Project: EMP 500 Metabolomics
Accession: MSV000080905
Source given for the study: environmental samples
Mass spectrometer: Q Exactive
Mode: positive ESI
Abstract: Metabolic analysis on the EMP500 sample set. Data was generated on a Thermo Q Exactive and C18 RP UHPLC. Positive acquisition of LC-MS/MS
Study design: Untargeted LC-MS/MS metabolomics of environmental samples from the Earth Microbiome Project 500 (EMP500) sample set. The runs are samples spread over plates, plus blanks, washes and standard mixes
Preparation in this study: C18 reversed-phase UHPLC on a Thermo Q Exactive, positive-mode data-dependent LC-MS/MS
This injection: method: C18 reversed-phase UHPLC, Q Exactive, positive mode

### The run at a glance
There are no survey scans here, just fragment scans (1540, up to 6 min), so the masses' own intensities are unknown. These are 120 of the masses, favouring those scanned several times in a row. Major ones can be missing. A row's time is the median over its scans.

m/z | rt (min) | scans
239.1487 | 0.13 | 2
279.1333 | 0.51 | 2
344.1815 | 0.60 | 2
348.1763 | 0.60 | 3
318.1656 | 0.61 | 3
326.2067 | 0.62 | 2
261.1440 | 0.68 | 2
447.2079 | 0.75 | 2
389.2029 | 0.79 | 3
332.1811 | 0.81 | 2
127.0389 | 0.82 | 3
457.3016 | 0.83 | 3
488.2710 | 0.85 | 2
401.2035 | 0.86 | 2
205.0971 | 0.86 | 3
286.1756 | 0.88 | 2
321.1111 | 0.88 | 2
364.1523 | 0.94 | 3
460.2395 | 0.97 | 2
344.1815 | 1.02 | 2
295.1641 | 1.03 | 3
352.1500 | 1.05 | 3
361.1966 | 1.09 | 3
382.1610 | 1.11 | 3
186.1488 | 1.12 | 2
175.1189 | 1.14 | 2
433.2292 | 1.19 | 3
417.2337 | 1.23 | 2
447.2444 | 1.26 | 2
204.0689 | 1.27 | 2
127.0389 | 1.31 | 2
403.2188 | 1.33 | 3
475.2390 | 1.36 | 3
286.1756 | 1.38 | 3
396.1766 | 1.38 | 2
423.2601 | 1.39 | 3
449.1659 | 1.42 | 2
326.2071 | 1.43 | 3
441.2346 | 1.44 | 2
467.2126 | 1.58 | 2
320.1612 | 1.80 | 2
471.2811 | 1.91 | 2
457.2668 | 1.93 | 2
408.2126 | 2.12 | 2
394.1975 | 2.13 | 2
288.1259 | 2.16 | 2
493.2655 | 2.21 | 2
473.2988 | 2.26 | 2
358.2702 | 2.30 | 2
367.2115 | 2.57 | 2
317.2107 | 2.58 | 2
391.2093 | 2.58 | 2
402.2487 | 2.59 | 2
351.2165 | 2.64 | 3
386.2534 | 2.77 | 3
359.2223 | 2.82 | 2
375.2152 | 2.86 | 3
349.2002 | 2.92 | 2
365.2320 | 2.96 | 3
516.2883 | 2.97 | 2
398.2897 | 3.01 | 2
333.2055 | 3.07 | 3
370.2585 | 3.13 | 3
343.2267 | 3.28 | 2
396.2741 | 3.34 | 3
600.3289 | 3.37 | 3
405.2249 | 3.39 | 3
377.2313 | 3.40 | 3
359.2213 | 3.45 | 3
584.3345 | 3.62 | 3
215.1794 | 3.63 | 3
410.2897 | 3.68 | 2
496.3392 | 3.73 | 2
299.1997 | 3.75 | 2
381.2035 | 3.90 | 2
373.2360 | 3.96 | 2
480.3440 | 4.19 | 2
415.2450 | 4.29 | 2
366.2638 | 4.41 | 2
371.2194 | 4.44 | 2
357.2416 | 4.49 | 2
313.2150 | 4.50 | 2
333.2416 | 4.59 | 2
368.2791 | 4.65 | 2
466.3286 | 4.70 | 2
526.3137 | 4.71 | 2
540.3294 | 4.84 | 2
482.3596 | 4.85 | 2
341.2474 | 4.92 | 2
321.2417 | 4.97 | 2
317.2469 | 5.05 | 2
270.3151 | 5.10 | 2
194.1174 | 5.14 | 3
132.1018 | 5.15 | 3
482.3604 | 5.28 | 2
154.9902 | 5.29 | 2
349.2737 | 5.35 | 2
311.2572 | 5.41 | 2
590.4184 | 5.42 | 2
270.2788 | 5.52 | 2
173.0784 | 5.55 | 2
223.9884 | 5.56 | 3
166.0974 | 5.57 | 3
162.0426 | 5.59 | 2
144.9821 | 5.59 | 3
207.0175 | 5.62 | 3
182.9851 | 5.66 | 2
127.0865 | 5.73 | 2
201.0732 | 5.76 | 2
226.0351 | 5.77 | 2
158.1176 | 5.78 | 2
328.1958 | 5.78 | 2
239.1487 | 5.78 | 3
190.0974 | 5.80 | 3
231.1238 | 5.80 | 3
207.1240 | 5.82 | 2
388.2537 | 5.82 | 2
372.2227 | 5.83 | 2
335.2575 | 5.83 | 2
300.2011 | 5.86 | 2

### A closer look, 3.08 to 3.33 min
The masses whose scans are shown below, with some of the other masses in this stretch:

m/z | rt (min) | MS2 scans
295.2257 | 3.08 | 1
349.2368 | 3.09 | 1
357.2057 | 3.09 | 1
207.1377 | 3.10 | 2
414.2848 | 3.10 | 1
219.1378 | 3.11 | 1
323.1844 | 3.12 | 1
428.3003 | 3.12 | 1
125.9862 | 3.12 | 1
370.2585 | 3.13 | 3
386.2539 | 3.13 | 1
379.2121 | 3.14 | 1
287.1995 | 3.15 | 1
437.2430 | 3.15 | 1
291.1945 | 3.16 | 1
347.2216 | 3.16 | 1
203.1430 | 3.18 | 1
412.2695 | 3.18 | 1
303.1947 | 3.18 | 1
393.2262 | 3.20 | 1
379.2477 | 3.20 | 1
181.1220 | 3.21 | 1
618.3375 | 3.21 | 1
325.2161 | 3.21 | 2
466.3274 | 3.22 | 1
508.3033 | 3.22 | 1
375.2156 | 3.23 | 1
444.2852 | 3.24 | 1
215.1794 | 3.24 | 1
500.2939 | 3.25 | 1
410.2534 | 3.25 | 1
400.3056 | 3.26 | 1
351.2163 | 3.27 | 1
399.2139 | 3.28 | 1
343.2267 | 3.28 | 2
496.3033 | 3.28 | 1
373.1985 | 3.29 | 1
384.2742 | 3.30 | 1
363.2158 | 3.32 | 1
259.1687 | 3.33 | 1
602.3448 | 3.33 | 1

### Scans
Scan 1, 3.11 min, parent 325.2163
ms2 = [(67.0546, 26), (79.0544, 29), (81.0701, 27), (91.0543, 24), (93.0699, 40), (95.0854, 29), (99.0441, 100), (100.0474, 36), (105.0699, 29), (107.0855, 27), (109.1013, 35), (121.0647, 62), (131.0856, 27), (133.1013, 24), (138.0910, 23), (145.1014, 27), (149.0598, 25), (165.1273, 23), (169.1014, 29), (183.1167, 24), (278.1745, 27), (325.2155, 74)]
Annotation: The ion is C22H29O2+. Confidence 0.98.
Fragment ions:
- 325.2155 C22H29O2+ (precursor)
- 183.1167 C14H15+ (loss of C8H14O2)
- 169.1014 C13H13+ (loss of C9H16O2)
- 165.1273 C11H17O+ (loss of C11H12O)
- 149.0598 C9H9O2+ (loss of C13H20)
- 145.1014 C11H13+ (loss of C11H16O2)
- 133.1013 C10H13+ (loss of C12H16O2)
- 131.0856 C10H11+ (loss of C12H18O2)
- 121.0647 C8H9O+
- 109.1013 C8H13+
- 107.0855 C8H11+
- 105.0699 C8H9+
- 99.0441 C5H7O2+
- 95.0854 C7H11+
- 93.0699 C7H9+
- 91.0543 C7H7+
- 81.0701 C6H9+
- 79.0544 C6H7+
- 67.0546 C5H7+

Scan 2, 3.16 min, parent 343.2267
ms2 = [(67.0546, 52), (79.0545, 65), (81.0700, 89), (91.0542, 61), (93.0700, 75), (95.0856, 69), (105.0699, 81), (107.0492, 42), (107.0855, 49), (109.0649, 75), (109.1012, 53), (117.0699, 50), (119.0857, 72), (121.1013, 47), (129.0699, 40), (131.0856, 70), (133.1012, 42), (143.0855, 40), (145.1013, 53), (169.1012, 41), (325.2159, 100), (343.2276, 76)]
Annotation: The ion is C22H31O3+. Confidence 1.00.
Fragment ions:
- 343.2276 C22H31O3+ (precursor)
- 325.2159 C22H29O2+ (loss of H2O)
- 169.1012 C13H13+ (loss of C9H18O3)
- 145.1013 C11H13+ (loss of C11H18O3)
- 143.0855 C11H11+
- 133.1012 C10H13+
- 131.0856 C10H11+
- 129.0699 C10H9+
- 121.1013 C9H13+
- 119.0857 C9H11+
- 117.0699 C9H9+
- 109.1012 C8H13+
- 109.0649 C7H9O+
- 107.0855 C8H11+
- 107.0492 C7H7O+
- 105.0699 C8H9+
- 95.0856 C7H11+
- 93.0700 C7H9+
- 91.0542 C7H7+
- 81.0700 C6H9+
- 79.0545 C6H7+
- 67.0546 C5H7+

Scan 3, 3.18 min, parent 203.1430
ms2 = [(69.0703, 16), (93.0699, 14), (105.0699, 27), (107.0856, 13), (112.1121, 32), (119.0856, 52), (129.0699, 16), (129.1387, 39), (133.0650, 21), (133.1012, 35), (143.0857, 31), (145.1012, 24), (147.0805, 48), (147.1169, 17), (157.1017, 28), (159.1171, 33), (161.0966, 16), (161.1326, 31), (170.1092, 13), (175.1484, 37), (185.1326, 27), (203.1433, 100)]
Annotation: The ion is C14H19O+. Confidence 1.00.
Fragment ions:
- 203.1433 C14H19O+ (precursor)
- 185.1326 C14H17+ (loss of H2O)
- 175.1484 C13H19+ (loss of CO)
- 170.1092 C13H14+•
- 161.1326 C12H17+ (loss of C2H2O)
- 161.0966 C11H13O+ (loss of C3H6)
- 159.1171 C12H15+ (loss of C2H4O)
- 157.1017 C12H13+ (loss of C2H6O)
- 147.1169 C11H15+ (loss of C3H4O)
- 147.0805 C10H11O+ (loss of C4H8)
- 145.1012 C11H13+ (loss of C3H6O)
- 143.0857 C11H11+ (loss of C3H8O)
- 133.1012 C10H13+ (loss of C4H6O)
- 133.0650 C9H9O+ (loss of C5H10)
- 129.0699 C10H9+ (loss of C4H10O)
- 119.0856 C9H11+ (loss of C5H8O)
- 107.0856 C8H11+ (loss of C6H8O)
- 105.0699 C8H9+ (loss of C6H10O)
- 93.0699 C7H9+ (loss of C7H10O)
- 69.0703 C5H9+ (loss of C9H10O)

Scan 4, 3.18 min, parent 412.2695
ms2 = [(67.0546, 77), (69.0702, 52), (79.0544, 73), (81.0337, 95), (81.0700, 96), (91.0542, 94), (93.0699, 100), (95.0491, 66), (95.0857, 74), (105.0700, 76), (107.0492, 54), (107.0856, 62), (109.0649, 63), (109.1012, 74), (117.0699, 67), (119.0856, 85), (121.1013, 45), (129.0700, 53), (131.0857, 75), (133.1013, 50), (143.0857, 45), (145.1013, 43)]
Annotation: Ion C22H38NO6+, likely [M+NH4]+ of C22H34O6; structure open. Confidence 0.98.
Fragment ions:
- 145.1013 C11H13+
- 143.0857 C11H11+
- 133.1013 C10H13+
- 131.0857 C10H11+
- 129.0700 C10H9+
- 121.1013 C9H13+
- 119.0856 C9H11+
- 117.0699 C9H9+
- 109.1012 C8H13+
- 109.0649 C7H9O+
- 107.0856 C8H11+
- 107.0492 C7H7O+
- 105.0700 C8H9+
- 95.0857 C7H11+
- 95.0491 C6H7O+
- 93.0699 C7H9+
- 91.0542 C7H7+
- 81.0700 C6H9+
- 81.0337 C5H5O+
- 79.0544 C6H7+
- 69.0702 C5H9+
- 67.0546 C5H7+

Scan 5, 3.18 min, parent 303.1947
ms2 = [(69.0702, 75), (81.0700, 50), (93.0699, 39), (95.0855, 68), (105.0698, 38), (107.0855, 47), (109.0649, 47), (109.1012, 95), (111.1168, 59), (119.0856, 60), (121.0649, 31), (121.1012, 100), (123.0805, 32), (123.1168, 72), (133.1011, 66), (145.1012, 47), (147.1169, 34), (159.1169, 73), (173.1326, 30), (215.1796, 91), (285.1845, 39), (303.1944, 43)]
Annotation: The ion is C19H27O3+. Confidence 1.00.
Fragment ions:
- 303.1944 C19H27O3+ (precursor)
- 285.1845 C19H25O2+ (loss of H2O)
- 215.1796 C16H23+ (loss of C3H4O3)
- 173.1326 C13H17+ (loss of C6H10O3)
- 159.1169 C12H15+ (loss of C7H12O3)
- 147.1169 C11H15+ (loss of C8H12O3)
- 145.1012 C11H13+ (loss of C8H14O3)
- 133.1011 C10H13+ (loss of C9H14O3)
- 123.1168 C9H15+ (loss of C10H12O3)
- 123.0805 C8H11O+ (loss of C11H16O2)
- 121.1012 C9H13+ (loss of C10H14O3)
- 121.0649 C8H9O+ (loss of C11H18O2)
- 119.0856 C9H11+ (loss of C10H16O3)
- 111.1168 C8H15+ (loss of C11H12O3)
- 109.1012 C8H13+ (loss of C11H14O3)
- 109.0649 C7H9O+ (loss of C12H18O2)
- 107.0855 C8H11+ (loss of C11H16O3)
- 105.0698 C8H9+ (loss of C11H18O3)
- 95.0855 C7H11+
- 93.0699 C7H9+
- 81.0700 C6H9+
- 69.0702 C5H9+

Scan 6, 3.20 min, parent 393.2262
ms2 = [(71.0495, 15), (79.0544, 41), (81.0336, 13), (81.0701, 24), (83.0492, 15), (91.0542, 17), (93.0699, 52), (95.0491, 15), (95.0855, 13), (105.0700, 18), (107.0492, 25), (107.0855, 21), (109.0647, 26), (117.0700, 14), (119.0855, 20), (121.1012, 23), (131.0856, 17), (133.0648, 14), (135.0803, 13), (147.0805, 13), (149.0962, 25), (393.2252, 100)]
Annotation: The ion is C22H33O6+. Another ion of the same compound would help confirm this. Confidence 0.98.
Fragment ions:
- 393.2252 C22H33O6+ (precursor)
- 149.0962 C10H13O+
- 147.0805 C10H11O+
- 135.0803 C9H11O+
- 133.0648 C9H9O+
- 131.0856 C10H11+
- 121.1012 C9H13+
- 119.0855 C9H11+
- 117.0700 C9H9+
- 109.0647 C7H9O+
- 107.0855 C8H11+
- 107.0492 C7H7O+
- 105.0700 C8H9+
- 95.0855 C7H11+
- 95.0491 C6H7O+
- 93.0699 C7H9+
- 91.0542 C7H7+
- 83.0492 C5H7O+
- 81.0701 C6H9+
- 81.0336 C5H5O+
- 79.0544 C6H7+
- 71.0495 C4H7O+

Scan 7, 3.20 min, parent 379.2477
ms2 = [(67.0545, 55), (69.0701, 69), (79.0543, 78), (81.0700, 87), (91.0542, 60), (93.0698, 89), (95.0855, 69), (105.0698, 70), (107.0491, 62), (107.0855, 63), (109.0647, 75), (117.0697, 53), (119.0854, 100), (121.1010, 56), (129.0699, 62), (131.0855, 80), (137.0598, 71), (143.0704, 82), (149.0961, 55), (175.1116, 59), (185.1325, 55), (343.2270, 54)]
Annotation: Ion C22H35O5+, likely [M+H]+ of C22H34O5; structure open. Confidence 0.83.
Fragment ions:
- 343.2270 C22H31O3+ (loss of 2 H2O)
- 185.1325 C14H17+ (loss of C8H18O5)
- 175.1116 C12H15O+
- 149.0961 C10H13O+
- 143.0704 C7H11O3+
- 137.0598 C8H9O2+
- 131.0855 C10H11+
- 129.0699 C10H9+
- 121.1010 C9H13+
- 119.0854 C9H11+
- 117.0697 C9H9+
- 109.0647 C7H9O+
- 107.0855 C8H11+
- 107.0491 C7H7O+
- 105.0698 C8H9+
- 95.0855 C7H11+
- 93.0698 C7H9+
- 91.0542 C7H7+
- 81.0700 C6H9+
- 79.0543 C6H7+
- 69.0701 C5H9+
- 67.0545 C5H7+

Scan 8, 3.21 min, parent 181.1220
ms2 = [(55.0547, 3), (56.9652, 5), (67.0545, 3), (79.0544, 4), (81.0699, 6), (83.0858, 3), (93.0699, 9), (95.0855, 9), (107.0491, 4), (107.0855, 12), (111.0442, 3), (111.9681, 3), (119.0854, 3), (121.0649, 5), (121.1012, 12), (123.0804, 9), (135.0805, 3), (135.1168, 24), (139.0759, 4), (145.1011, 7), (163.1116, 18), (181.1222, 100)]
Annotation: Formula C11H16O2, ion [M+H]+. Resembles Dihydroactinidiolide (C1CC(C)(C)C2=CC(=O)OC2(C)C1) but not peak for peak; possibly an isomer. (Organoheterocyclic compounds > Benzofurans).
Fragment ions:
- 181.1222 C11H17O2+ (precursor)
- 163.1116 C11H15O+ (loss of H2O)
- 145.1011 C11H13+ (loss of 2 H2O)
- 139.0759 C8H11O2+ (loss of C3H6)
- 135.1168 C10H15+ (loss of CH2O2)
- 123.0804 C8H11O+ (loss of C3H6O)
- 121.1012 C9H13+ (loss of C2H4O2)
- 121.0649 C8H9O+ (loss of C3H8O)
- 119.0854 C9H11+ (loss of C2H6O2)
- 111.0442 C6H7O2+ (loss of C5H10)
- 107.0855 C8H11+ (loss of C3H6O2)
- 107.0491 C7H7O+ (loss of C4H10O)
- 95.0855 C7H11+ (loss of C4H6O2)
- 93.0699 C7H9+ (loss of C4H8O2)
- 83.0858 C6H11+ (loss of C5H6O2)
- 81.0699 C6H9+ (loss of C5H8O2)
- 79.0544 C6H7+ (loss of C5H10O2)
- 67.0545 C5H7+ (loss of C6H10O2)
- 55.0547 C4H7+ (loss of C7H10O2)

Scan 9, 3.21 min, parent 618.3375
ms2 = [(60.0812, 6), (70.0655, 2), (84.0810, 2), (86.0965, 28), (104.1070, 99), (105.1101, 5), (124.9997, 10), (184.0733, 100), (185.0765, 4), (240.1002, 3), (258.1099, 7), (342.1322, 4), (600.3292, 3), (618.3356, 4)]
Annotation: Ion C30H53NO10P+, likely [M+H]+ of C30H52NO10P; structure open. Confidence 0.75. Class: Glycerophospholipids.
Fragment ions:
- 618.3356 C30H53NO10P+ (precursor)
- 258.1099 C8H21NO6P+
- 184.0733 C5H15NO4P+
- 124.9997 C2H6O4P+
- 104.1070 C5H14NO+
- 86.0965 C5H12N+
- 60.0812 C3H10N+

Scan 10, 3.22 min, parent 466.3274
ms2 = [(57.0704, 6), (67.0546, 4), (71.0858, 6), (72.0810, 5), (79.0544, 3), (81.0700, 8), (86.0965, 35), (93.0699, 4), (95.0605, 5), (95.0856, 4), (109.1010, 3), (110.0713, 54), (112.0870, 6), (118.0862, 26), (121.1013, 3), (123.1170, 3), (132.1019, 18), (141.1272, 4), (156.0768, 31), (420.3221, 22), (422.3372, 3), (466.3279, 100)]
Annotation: C25H44N3O5+ fits the precursor's mass; [M+H]+ of C25H43N3O5. Structure not assigned.
Fragment ions:
- 466.3279 C25H44N3O5+ (precursor)
- 422.3372 C24H44N3O3+ (loss of CO2)
- 420.3221 C24H42N3O3+ (loss of CH2O2)
- 156.0768 C6H10N3O2+
- 141.1272 C9H17O+
- 132.1019 C6H14NO2+
- 123.1170 C9H15+
- 121.1013 C9H13+
- 118.0862 C5H12NO2+
- 112.0870 C5H10N3+
- 110.0713 C5H8N3+
- 109.1010 C8H13+
- 95.0856 C7H11+
- 95.0605 C5H7N2+
- 93.0699 C7H9+
- 86.0965 C5H12N+
- 81.0700 C6H9+
- 79.0544 C6H7+
- 72.0810 C4H10N+
- 71.0858 C5H11+
- 67.0546 C5H7+
- 57.0704 C4H9+

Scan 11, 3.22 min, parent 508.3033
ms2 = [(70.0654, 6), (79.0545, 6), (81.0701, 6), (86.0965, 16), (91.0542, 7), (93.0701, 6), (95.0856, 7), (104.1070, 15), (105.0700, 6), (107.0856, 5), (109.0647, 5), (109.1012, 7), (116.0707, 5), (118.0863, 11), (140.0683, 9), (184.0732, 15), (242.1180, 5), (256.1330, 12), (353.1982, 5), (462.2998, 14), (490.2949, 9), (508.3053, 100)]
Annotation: Losses from the precursor: H2O to 490.2949, CH2O2 to 462.2998. Formula candidates: C31H42NO5+ 0.64. Under C31H42NO5+: peaks explained: 490.2949 C31H40NO4+, 462.2998 C30H40NO3+, 256.1330 C16H18NO2+, 242.1180 C15H16NO2+, 118.0863 C5H12NO2+, 116.0707 C5H10NO2+, 109.1012 C8H13+, 109.0647 C7H9O+, 107.0856 C8H11+, 105.0700 C8H9+, 104.1070 C5H14NO+, 95.0856 C7H11+, 93.0701 C7H9+, 91.0542 C7H7+, 86.0965 C5H12N+, 81.0701 C6H9+, 79.0545 C6H7+, 70.0654 C4H8N+. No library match.

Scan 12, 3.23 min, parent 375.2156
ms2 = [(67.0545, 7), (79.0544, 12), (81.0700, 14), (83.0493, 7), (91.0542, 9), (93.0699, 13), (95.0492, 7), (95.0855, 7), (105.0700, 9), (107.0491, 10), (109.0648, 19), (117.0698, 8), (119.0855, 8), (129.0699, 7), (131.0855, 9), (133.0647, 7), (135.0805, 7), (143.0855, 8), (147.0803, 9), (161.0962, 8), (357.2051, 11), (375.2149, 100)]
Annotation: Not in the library, but it fragments like Bufarenogin (CC12CCC(O)CC1CCC1C2C(=O)C(O)C2(C)C(c3ccc(=O)oc3)CCC12O) offset by -42.0106 = -C2H2O. So [M+H]+ of C22H30O5. The link is tentative.
Fragment ions:
- 375.2149 C22H31O5+ (precursor)
- 357.2051 C22H29O4+ (loss of H2O)
- 161.0962 C11H13O+
- 147.0803 C10H11O+
- 143.0855 C11H11+
- 135.0805 C9H11O+
- 133.0647 C9H9O+
- 131.0855 C10H11+
- 129.0699 C10H9+
- 119.0855 C9H11+
- 117.0698 C9H9+
- 109.0648 C7H9O+
- 107.0491 C7H7O+
- 105.0700 C8H9+
- 95.0855 C7H11+
- 95.0492 C6H7O+
- 93.0699 C7H9+
- 91.0542 C7H7+
- 81.0700 C6H9+
- 79.0544 C6H7+
- 67.0545 C5H7+

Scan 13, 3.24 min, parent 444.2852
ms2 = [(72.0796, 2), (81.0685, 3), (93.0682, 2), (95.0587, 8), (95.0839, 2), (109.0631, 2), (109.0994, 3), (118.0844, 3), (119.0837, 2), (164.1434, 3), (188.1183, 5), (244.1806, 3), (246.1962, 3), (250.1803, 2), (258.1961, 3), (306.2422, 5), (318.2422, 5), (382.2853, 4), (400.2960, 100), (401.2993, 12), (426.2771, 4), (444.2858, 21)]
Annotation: Losses from the precursor: CO2 to 400.2960. Formula candidates: C25H38N3O4+ 0.46. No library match.

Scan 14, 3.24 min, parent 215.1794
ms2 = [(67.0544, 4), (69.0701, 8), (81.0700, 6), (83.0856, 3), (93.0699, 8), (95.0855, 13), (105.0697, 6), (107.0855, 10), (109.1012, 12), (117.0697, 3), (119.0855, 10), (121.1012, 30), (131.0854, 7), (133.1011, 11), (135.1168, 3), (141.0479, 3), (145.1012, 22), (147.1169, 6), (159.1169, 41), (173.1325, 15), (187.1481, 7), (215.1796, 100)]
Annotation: The ion is C16H23+. Confidence 1.00.
Fragment ions:
- 215.1796 C16H23+ (precursor)
- 187.1481 C14H19+ (loss of C2H4)
- 173.1325 C13H17+ (loss of C3H6)
- 159.1169 C12H15+ (loss of C4H8)
- 147.1169 C11H15+ (loss of C5H8)
- 145.1012 C11H13+ (loss of C5H10)
- 135.1168 C10H15+ (loss of C6H8)
- 133.1011 C10H13+ (loss of C6H10)
- 131.0854 C10H11+ (loss of C6H12)
- 121.1012 C9H13+ (loss of C7H10)
- 119.0855 C9H11+ (loss of C7H12)
- 117.0697 C9H9+ (loss of C7H14)
- 109.1012 C8H13+ (loss of C8H10)
- 107.0855 C8H11+ (loss of C8H12)
- 105.0697 C8H9+ (loss of C8H14)
- 95.0855 C7H11+ (loss of C9H12)
- 93.0699 C7H9+ (loss of C9H14)
- 83.0856 C6H11+ (loss of C10H12)
- 81.0700 C6H9+ (loss of C10H14)
- 69.0701 C5H9+ (loss of C11H14)
- 67.0544 C5H7+ (loss of C11H16)

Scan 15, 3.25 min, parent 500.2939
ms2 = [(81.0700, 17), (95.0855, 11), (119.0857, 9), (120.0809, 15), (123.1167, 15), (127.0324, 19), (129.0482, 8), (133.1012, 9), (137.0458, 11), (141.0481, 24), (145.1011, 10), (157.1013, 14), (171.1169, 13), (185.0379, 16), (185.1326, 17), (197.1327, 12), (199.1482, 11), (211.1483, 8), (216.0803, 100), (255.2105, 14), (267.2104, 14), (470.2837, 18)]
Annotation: Losses from the precursor: CH2O to 470.2837. Fragments with one fitting formula: 171.1169 C13H15+, 157.1013 C12H13+, 145.1011 C11H13+, 133.1012 C10H13+, 123.1167 C9H15+, 120.0809 C8H10N+, 119.0857 C9H11+, 95.0855 C7H11+, 81.0700 C6H9+. Formula candidates: C28H42N3O3S+ 0.49. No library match.

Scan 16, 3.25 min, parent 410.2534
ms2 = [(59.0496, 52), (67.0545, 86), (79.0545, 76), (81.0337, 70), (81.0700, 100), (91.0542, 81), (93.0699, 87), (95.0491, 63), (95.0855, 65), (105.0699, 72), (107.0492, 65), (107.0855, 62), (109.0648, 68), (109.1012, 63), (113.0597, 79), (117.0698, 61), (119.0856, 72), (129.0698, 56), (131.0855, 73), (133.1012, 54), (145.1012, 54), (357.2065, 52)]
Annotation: The ion is C22H36NO6+. Confidence 0.98.
Fragment ions:
- 357.2065 C22H29O4+ (loss of 2 H2O + NH3)
- 145.1012 C11H13+
- 133.1012 C10H13+
- 131.0855 C10H11+
- 129.0698 C10H9+
- 119.0856 C9H11+
- 117.0698 C9H9+
- 113.0597 C6H9O2+
- 109.1012 C8H13+
- 109.0648 C7H9O+
- 107.0855 C8H11+
- 107.0492 C7H7O+
- 105.0699 C8H9+
- 95.0855 C7H11+
- 95.0491 C6H7O+
- 93.0699 C7H9+
- 91.0542 C7H7+
- 81.0700 C6H9+
- 81.0337 C5H5O+
- 79.0545 C6H7+
- 67.0545 C5H7+
- 59.0496 C3H7O+
Ranked candidates for C22H32O6 [M+NH4]+:
- CCC=CCC=CCC=CC=CC1CC(C(CC=CCCC(=O)O)OO)OO1 0.14
- 11-Hydroperoxy-H4-neuroprostane, CCC=CCC=CCC=CCC(C=CC1C2CC(OO2)C1CCC(=O)O)OO 0.10
- not listed 0.76

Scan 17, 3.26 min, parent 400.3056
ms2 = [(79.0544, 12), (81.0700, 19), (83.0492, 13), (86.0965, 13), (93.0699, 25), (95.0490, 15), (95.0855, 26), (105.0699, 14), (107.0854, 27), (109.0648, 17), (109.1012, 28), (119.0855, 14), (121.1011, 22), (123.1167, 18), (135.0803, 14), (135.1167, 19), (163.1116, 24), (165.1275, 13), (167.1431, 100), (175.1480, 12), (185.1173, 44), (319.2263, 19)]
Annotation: Ion C22H42NO5+, likely [M+NH4]+ of C22H38O5; structure open. Confidence 0.82.
Fragment ions:
- 319.2263 C20H31O3+
- 185.1173 C10H17O3+
- 175.1480 C13H19+
- 167.1431 C11H19O+
- 165.1275 C11H17O+
- 163.1116 C11H15O+
- 135.1167 C10H15+
- 135.0803 C9H11O+
- 123.1167 C9H15+
- 121.1011 C9H13+
- 119.0855 C9H11+
- 109.1012 C8H13+
- 109.0648 C7H9O+
- 107.0854 C8H11+
- 105.0699 C8H9+
- 95.0855 C7H11+
- 95.0490 C6H7O+
- 93.0699 C7H9+
- 83.0492 C5H7O+
- 81.0700 C6H9+
- 79.0544 C6H7+

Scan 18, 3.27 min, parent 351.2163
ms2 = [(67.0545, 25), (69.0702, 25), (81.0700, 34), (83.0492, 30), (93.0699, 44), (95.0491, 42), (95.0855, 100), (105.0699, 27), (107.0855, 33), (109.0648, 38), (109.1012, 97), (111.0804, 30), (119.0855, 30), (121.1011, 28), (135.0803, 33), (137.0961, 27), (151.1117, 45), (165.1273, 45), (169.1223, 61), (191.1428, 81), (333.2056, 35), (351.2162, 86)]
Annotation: The ion is C20H31O5+. Confidence 1.00.
Fragment ions:
- 351.2162 C20H31O5+ (precursor)
- 333.2056 C20H29O4+ (loss of H2O)
- 191.1428 C13H19O+ (loss of C7H12O4)
- 169.1223 C10H17O2+ (loss of C10H14O3)
- 165.1273 C11H17O+ (loss of C9H14O4)
- 151.1117 C10H15O+
- 137.0961 C9H13O+
- 135.0803 C9H11O+
- 121.1011 C9H13+
- 119.0855 C9H11+
- 111.0804 C7H11O+
- 109.1012 C8H13+
- 109.0648 C7H9O+
- 107.0855 C8H11+
- 105.0699 C8H9+
- 95.0855 C7H11+
- 95.0491 C6H7O+
- 93.0699 C7H9+
- 83.0492 C5H7O+
- 81.0700 C6H9+
- 69.0702 C5H9+
- 67.0545 C5H7+

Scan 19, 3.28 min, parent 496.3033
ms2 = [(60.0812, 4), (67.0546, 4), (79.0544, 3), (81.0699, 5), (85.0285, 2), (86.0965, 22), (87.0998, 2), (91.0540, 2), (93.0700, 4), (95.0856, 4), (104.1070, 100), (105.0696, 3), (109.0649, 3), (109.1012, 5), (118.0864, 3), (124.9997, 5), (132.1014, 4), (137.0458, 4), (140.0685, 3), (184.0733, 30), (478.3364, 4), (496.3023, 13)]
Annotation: A weak lead: LPC 15:1;O, C23H46NO8P, [M+H]+. Confidence 0.83.
Fragment ions:
- 496.3023 C23H47NO8P+ (precursor)
- 184.0733 C5H15NO4P+
- 124.9997 C2H6O4P+
- 109.1012 C8H13+
- 104.1070 C5H14NO+
- 95.0856 C7H11+
- 86.0965 C5H12N+
- 81.0699 C6H9+
- 60.0812 C3H10N+

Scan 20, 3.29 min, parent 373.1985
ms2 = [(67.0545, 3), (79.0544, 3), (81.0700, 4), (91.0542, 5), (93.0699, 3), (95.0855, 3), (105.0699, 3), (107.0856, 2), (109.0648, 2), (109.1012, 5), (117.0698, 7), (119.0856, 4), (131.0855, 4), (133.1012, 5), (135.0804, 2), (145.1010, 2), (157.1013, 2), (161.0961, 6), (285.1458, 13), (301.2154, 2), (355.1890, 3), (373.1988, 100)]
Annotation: Ion C20H30NaO5+, likely [M+Na]+ of C20H30O5; structure open. Confidence 0.98.
Fragment ions:
- 373.1988 C20H30NaO5+ (precursor)
- 355.1890 C20H28NaO4+ (loss of H2O)
- 285.1458 C16H22NaO3+ (loss of C4H8O2)
- 161.0961 C11H13O+
- 157.1013 C12H13+
- 145.1010 C11H13+
- 135.0804 C9H11O+
- 133.1012 C10H13+
- 131.0855 C10H11+
- 119.0856 C9H11+
- 117.0698 C9H9+
- 109.1012 C8H13+
- 109.0648 C7H9O+
- 107.0856 C8H11+
- 105.0699 C8H9+
- 95.0855 C7H11+
- 93.0699 C7H9+
- 91.0542 C7H7+
- 81.0700 C6H9+
- 79.0544 C6H7+
- 67.0545 C5H7+

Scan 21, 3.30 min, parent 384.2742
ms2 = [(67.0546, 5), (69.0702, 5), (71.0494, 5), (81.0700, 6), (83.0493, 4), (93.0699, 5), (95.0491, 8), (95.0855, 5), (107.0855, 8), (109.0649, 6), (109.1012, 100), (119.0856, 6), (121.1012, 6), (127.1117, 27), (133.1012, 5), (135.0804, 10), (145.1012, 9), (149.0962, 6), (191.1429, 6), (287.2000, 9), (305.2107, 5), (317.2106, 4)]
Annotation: Ion C21H38NO5+, likely [M+NH4]+ of C21H34O5; structure open. Confidence 0.91.
Fragment ions:
- 317.2106 C20H29O3+
- 305.2107 C19H29O3+
- 287.2000 C19H27O2+
- 191.1429 C13H19O+ (loss of C8H19NO4)
- 149.0962 C10H13O+
- 145.1012 C11H13+
- 135.0804 C9H11O+
- 133.1012 C10H13+
- 127.1117 C8H15O+
- 121.1012 C9H13+
- 119.0856 C9H11+
- 109.1012 C8H13+
- 109.0649 C7H9O+
- 107.0855 C8H11+
- 95.0855 C7H11+
- 95.0491 C6H7O+
- 93.0699 C7H9+
- 83.0493 C5H7O+
- 81.0700 C6H9+
- 71.0494 C4H7O+
- 69.0702 C5H9+
- 67.0546 C5H7+

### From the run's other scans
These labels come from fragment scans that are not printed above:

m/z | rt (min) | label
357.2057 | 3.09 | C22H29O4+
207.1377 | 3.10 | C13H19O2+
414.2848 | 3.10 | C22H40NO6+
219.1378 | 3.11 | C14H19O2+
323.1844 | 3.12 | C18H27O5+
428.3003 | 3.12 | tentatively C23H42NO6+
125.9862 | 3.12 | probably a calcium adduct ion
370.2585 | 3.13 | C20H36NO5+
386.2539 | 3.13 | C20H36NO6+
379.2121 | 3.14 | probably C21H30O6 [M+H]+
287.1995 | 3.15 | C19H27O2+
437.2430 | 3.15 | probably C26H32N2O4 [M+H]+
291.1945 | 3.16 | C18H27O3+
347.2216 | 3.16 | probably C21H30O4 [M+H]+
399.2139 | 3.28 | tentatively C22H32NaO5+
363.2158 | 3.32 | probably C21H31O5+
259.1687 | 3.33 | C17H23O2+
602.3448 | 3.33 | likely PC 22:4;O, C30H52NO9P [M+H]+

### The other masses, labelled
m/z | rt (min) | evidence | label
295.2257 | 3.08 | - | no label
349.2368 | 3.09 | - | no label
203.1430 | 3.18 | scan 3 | C14H19O+
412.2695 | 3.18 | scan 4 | probably C22H34O6 [M+NH4]+
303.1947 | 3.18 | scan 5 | C19H27O3+
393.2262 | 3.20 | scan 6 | probably C22H33O6+
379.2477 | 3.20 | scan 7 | probably C22H34O5 [M+H]+
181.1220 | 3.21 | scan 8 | tentatively Dihydroactinidiolide or an isomer, C11H16O2 [M+H]+
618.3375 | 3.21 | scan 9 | probably C30H52NO10P [M+H]+
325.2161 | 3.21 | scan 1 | C22H29O2+
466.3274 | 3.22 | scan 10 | probably C25H43N3O5 [M+H]+
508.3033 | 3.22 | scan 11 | no label
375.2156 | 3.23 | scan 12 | probably C22H30O5 [M+H]+
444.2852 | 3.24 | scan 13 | no label
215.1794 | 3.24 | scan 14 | C16H23+
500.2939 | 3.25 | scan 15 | no label
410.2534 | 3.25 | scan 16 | C22H36NO6+
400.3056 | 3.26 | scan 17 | probably C22H38O5 [M+NH4]+
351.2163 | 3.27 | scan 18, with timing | probably [M+H]+ of the molecule that gives 373.1985 (C20H30O5)
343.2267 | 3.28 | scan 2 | C22H31O3+
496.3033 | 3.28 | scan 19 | tentatively LPC 15:1;O, C23H46NO8P [M+H]+
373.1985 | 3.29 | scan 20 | probably C20H30O5 [M+Na]+
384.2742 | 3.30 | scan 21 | probably C21H34O5 [M+NH4]+

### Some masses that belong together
- At 3.29 min, 2 masses probably come from one molecule, C20H30O5: 373.1985 [M+Na]+ and 351.2163 [M+H]+.